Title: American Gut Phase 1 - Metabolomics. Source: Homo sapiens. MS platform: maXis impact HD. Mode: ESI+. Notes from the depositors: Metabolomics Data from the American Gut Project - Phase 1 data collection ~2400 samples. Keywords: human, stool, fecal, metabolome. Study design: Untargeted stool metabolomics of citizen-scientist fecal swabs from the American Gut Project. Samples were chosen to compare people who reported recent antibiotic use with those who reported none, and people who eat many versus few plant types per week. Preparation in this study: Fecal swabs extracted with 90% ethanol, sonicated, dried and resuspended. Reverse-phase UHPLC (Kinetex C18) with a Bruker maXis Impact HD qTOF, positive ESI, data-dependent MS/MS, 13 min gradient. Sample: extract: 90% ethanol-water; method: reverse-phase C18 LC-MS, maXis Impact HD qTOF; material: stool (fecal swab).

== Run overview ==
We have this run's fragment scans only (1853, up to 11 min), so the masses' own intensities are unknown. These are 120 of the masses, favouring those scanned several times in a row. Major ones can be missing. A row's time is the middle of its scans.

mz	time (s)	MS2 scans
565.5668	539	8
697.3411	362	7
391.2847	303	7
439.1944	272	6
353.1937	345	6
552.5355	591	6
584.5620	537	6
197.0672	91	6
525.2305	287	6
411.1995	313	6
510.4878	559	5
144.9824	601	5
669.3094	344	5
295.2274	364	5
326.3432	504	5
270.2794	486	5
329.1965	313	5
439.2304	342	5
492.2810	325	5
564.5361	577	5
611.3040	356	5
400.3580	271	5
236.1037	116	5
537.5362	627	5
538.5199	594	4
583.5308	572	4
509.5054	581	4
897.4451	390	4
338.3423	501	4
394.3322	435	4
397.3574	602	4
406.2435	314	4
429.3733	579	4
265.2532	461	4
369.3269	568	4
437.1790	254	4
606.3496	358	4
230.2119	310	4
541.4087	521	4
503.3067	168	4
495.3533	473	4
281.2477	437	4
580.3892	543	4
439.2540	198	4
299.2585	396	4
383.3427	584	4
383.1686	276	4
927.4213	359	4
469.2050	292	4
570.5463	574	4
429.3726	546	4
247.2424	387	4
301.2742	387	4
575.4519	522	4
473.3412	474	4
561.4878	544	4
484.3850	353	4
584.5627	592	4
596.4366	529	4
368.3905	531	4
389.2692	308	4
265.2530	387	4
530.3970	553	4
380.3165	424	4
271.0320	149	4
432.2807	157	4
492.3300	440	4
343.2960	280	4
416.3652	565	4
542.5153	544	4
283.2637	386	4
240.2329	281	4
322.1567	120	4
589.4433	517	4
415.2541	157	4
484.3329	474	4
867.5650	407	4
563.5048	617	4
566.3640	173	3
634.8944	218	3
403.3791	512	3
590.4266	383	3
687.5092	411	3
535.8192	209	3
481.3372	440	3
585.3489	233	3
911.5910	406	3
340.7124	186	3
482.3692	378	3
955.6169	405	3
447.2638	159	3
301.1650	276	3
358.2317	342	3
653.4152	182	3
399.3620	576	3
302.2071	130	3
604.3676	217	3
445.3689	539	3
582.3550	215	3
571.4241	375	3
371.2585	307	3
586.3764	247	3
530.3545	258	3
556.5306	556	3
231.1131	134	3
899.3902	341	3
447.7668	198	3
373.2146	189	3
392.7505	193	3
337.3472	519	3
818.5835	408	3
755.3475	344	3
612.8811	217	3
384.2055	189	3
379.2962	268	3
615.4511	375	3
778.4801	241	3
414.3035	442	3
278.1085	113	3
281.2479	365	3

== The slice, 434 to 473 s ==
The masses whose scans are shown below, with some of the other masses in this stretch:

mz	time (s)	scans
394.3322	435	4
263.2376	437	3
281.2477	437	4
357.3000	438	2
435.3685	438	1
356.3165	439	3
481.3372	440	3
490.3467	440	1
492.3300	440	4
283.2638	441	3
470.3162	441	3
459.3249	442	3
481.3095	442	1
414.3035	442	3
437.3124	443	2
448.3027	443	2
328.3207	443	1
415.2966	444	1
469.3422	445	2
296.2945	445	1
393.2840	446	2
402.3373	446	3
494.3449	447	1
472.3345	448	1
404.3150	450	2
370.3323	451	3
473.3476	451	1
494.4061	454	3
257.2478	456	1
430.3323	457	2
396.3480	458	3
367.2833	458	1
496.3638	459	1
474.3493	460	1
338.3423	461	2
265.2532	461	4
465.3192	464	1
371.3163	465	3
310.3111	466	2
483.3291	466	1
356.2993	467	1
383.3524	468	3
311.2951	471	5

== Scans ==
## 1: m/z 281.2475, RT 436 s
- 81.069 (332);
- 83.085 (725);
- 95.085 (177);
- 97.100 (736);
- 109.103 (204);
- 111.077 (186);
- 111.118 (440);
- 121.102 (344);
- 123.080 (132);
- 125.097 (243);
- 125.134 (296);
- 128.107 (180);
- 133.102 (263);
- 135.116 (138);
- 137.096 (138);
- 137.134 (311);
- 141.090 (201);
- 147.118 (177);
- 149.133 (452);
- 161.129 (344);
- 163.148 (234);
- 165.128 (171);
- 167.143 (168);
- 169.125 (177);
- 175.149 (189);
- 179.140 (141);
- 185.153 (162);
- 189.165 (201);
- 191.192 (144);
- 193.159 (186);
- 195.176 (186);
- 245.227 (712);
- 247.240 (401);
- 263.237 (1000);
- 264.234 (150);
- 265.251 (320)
Composition C18H33O2+; not identified further. This scan alone may not settle the call.
Assigned peaks: 81.069: C6H9+; 83.085: C6H11+ (loss of C12H22O2); 95.085: C7H11+ (loss of C11H22O2); 97.100: C7H13+ (loss of C11H20O2); 111.118: C8H15+ (loss of C10H18O2); 123.080: C8H11O+ (loss of C10H22O); 125.097: C8H13O+ (loss of C10H20O); 135.116: C10H15+ (loss of C8H18O2); 137.096: C9H13O+ (loss of C9H20O); 149.133: C11H17+ (loss of C7H16O2); 163.148: C12H19+ (loss of C6H14O2); 165.128: C11H17O+ (loss of C7H16O); 167.143: C11H19O+ (loss of C7H14O); 193.159: C13H21O+ (loss of C5H12O); 245.227: C18H29+ (loss of 2 H2O); 263.237: C18H31O+ (loss of H2O)

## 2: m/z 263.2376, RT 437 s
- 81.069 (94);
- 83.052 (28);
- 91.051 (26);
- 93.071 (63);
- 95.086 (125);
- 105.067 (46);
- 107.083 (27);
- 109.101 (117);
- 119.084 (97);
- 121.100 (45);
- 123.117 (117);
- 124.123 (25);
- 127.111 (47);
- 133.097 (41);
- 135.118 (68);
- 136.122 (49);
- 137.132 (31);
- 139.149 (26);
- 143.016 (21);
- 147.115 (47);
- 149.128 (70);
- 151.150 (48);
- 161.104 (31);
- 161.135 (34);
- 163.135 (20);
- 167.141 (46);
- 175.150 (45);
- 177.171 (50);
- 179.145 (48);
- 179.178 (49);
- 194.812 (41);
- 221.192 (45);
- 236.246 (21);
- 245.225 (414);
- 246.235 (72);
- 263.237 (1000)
Composition C18H31O+; not identified further. This scan alone may not settle the call.

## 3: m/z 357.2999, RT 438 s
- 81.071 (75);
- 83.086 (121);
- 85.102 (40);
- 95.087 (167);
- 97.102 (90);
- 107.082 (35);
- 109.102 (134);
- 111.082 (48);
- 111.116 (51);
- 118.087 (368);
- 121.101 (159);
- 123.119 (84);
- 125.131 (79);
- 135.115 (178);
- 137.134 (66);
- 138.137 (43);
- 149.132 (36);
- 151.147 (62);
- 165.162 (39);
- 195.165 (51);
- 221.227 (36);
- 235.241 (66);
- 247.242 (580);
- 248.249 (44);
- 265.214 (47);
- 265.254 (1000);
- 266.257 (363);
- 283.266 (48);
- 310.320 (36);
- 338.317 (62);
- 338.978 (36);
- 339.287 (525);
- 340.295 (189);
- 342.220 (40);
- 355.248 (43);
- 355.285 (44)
Composition C21H41O4+; not identified further. This scan alone may not settle the call.

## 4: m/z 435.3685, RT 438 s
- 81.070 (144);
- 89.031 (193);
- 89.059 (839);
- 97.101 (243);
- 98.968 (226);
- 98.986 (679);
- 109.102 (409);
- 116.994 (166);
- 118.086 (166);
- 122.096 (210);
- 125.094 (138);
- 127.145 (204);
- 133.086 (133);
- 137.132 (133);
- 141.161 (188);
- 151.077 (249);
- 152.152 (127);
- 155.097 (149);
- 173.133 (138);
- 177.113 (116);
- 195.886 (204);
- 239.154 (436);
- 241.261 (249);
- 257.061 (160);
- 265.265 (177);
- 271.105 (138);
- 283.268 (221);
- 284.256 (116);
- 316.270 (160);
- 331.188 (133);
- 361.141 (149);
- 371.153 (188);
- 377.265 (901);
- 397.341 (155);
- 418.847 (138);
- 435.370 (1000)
Composition C24H51O6+; not identified further. This scan alone may not settle the call.

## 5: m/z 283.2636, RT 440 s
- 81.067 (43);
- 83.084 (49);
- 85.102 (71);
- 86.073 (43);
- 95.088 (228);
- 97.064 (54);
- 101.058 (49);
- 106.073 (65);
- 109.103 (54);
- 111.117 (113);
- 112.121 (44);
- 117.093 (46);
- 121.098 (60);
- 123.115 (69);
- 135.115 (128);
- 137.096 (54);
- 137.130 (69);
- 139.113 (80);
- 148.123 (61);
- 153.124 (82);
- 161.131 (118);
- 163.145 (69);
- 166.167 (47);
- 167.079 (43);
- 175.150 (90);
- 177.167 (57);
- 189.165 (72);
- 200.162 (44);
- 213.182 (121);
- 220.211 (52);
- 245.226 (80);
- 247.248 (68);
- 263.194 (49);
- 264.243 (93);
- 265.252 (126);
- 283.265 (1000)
Tentative composition C18H35O2+.

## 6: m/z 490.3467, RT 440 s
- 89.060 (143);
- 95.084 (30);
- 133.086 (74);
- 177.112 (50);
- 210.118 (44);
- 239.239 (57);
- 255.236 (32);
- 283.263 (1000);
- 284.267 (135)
By mass alone: 89.060 C4H9O2+. No confident formula. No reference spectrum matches.

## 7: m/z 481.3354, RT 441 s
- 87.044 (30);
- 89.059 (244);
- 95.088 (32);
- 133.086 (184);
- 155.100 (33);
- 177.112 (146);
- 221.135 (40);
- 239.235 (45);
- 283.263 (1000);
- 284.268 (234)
By mass alone: 89.059 C4H9O2+. No confident formula. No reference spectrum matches.

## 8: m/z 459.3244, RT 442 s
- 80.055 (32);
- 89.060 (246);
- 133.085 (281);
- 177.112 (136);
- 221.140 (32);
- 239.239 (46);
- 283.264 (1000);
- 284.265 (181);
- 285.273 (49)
Tentative composition C30H44NaO2+. Another ion of the same compound would help confirm this.

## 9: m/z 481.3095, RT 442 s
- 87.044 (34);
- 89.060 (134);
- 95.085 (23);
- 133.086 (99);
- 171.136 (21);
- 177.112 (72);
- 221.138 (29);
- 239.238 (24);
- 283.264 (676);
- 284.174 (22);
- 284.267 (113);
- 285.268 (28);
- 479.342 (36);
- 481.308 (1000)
By mass alone: 89.060 C4H9O2+, 87.044 C4H7O2+. No confident formula. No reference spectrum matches.

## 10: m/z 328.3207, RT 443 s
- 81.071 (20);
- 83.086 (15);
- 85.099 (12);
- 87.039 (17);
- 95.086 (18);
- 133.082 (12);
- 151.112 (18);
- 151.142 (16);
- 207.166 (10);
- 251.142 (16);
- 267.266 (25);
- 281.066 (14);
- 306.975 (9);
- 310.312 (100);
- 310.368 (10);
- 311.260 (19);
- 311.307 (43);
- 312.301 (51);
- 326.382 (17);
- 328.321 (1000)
Composition C20H42NO2+; not identified further.

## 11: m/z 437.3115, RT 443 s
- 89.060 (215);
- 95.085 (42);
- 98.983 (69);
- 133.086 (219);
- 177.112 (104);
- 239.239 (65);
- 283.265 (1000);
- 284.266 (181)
Tentative composition C22H45O8+. This scan alone may not settle the call.

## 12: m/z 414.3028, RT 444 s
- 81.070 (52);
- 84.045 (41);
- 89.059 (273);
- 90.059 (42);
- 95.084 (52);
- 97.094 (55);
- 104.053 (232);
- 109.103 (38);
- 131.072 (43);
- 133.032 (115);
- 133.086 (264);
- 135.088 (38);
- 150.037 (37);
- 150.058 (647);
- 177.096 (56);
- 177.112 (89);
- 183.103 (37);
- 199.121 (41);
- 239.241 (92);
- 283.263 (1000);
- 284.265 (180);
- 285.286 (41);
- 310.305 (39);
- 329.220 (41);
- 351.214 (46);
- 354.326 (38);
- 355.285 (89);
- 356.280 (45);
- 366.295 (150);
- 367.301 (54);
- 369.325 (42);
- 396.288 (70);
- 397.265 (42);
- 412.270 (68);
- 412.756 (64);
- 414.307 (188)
Tentatively the lipid FA 18:1 amide of methionine (C23H43NO3S, [M+H]+). This scan alone may not settle the call.
Assigned peaks: 81.070: C6H9+; 84.045: C4H6NO+; 104.053: C4H10NS+; 133.032: C5H9O2S+; 150.058: C5H12NO2S+; 283.263: C18H35O2+ (loss of C5H9NOS); 414.307: C23H44NO3S+ precursor

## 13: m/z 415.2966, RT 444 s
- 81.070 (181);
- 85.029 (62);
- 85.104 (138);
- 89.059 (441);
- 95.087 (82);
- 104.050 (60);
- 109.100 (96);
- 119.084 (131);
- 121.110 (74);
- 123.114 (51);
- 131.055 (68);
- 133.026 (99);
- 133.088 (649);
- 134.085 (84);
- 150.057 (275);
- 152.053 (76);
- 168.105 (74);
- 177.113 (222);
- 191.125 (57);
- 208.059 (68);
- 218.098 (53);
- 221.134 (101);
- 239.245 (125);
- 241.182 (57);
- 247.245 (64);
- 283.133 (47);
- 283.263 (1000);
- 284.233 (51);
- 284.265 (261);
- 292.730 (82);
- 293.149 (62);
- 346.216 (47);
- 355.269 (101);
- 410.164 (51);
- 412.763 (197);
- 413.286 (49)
By mass alone: 85.029 C4H5O2+, 81.070 C6H9+. No confident formula. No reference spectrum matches.

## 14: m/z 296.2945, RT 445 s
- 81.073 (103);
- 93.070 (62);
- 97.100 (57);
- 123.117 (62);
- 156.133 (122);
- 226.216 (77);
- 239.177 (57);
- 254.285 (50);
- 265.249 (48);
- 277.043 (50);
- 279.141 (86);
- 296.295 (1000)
Tentative composition C19H38NO+. This scan alone may not settle the call.

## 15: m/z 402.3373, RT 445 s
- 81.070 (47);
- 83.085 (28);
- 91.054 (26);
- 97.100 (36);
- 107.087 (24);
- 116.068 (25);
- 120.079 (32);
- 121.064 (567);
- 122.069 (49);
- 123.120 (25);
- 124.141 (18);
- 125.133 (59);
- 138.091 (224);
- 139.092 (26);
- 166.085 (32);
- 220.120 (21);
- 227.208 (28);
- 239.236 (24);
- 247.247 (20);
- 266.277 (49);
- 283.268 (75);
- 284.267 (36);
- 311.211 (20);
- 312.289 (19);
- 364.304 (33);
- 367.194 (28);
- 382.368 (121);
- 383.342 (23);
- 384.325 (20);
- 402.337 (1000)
C26H44NO2+; most likely C26H43NO2 as [M+H]+. No structure assigned.
Assigned peaks: 81.070: C6H9+; 83.085: C6H11+; 91.054: C7H7+; 121.064: C8H9O+; 125.133: C9H17+; 138.091: C8H12NO+; 402.337: C26H44NO2+ precursor

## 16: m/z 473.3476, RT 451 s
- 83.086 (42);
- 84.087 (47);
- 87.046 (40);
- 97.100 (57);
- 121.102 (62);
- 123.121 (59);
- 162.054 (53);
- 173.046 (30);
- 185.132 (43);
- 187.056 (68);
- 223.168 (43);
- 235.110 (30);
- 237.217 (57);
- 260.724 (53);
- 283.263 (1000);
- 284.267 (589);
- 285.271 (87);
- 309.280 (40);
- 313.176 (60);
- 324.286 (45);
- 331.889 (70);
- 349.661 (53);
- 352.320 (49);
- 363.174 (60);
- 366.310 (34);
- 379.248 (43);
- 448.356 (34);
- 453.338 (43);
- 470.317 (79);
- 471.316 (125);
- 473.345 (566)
Composition C26H49O7+; not identified further. Another ion of the same compound would help confirm this.
Assigned peaks: 83.086: C6H11+; 121.102: C9H13+; 185.132: C14H17+; 283.263: C18H35O2+ (loss of C8H14O5); 473.345: C26H49O7+ precursor

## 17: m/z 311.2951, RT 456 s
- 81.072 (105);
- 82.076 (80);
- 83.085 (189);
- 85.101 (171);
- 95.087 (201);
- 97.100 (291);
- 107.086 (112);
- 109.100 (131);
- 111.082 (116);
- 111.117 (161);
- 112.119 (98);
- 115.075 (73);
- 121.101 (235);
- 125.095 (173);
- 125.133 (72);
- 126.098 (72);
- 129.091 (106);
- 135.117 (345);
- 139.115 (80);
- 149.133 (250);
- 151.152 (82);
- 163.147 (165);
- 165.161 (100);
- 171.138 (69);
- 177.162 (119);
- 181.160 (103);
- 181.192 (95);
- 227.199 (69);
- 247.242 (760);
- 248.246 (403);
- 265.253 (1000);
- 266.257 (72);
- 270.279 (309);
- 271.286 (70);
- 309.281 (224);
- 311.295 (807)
C20H39O2+; most likely C20H38O2 as [M+H]+. No structure assigned.
Assigned peaks: 83.085: C6H11+; 85.101: C6H13+; 97.100: C7H13+; 107.086: C8H11+; 111.117: C8H15+; 115.075: C6H11O2+ (loss of C14H28); 121.101: C9H13+; 125.095: C8H13O+ (loss of C12H26O); 125.133: C9H17+ (loss of C11H22O2); 129.091: C7H13O2+ (loss of C13H26); 135.117: C10H15+; 149.133: C11H17+; 171.138: C10H19O2+ (loss of C10H20); 247.242: C18H31+; 265.253: C18H33O+ (loss of C2H6O); 311.295: C20H39O2+ precursor

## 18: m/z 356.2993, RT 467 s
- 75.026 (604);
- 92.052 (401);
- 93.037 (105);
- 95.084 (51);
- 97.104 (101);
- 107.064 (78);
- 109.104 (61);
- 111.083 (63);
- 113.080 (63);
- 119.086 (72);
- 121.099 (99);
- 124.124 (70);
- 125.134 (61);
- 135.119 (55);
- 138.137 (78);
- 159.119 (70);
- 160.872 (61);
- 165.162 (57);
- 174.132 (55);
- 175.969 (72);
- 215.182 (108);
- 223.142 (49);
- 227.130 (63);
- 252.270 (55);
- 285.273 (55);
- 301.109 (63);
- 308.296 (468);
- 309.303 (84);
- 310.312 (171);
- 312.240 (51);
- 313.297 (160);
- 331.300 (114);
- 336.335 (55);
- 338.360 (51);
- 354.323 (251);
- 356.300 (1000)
C21H42NOS+; most likely C21H41NOS as [M+H]+. No structure assigned.
Assigned peaks: 75.026: C3H7S+; 92.052: C3H10NS+; 93.037: C3H9OS+; 119.086: C9H11+; 174.132: C9H20NS+ (loss of C12H22O); 308.296: C20H38NO+ (loss of CH4S); 356.300: C21H42NOS+ precursor
Candidates for C21H41NOS [M+H]+, with the chance of each: N-(2-methylsulfanylethyl)octadec-9-enamide, CCCCCCCCC=CCCCCCCCC(=O)NCCSC, p=0.40; other, p=0.60

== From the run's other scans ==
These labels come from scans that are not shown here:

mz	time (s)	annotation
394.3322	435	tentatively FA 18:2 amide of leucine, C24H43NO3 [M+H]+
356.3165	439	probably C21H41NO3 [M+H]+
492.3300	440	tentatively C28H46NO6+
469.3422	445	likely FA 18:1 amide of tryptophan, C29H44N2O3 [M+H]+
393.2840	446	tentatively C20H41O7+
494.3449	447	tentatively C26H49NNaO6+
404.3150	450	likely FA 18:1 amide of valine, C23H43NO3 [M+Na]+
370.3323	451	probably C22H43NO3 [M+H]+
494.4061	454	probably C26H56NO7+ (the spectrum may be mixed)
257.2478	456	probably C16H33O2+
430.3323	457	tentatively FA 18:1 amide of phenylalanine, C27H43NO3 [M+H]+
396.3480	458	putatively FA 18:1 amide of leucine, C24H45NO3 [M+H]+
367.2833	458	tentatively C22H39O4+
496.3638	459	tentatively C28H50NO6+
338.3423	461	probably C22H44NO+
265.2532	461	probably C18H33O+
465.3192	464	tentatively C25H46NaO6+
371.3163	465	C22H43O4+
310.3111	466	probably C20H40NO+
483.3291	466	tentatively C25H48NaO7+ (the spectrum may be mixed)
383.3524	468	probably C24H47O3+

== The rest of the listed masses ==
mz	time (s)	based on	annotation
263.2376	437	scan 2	probably C18H31O+
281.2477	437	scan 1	probably C18H33O2+
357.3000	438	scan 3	probably C21H41O4+
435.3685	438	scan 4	probably C24H51O6+
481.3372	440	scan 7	unknown
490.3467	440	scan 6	unknown
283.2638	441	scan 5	tentatively C18H35O2+
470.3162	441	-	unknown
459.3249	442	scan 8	tentatively C30H44NaO2+
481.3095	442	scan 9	unknown
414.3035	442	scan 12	tentatively FA 18:1 amide of methionine, C23H43NO3S [M+H]+
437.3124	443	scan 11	tentatively C22H45O8+
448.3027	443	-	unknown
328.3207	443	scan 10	probably C20H42NO2+
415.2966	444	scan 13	unknown
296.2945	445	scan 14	tentatively C19H38NO+
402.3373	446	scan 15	probably C26H43NO2 [M+H]+
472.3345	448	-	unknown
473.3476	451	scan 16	probably C26H49O7+
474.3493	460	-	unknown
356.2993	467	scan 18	probably C21H41NOS [M+H]+
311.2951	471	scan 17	probably C20H38O2 [M+H]+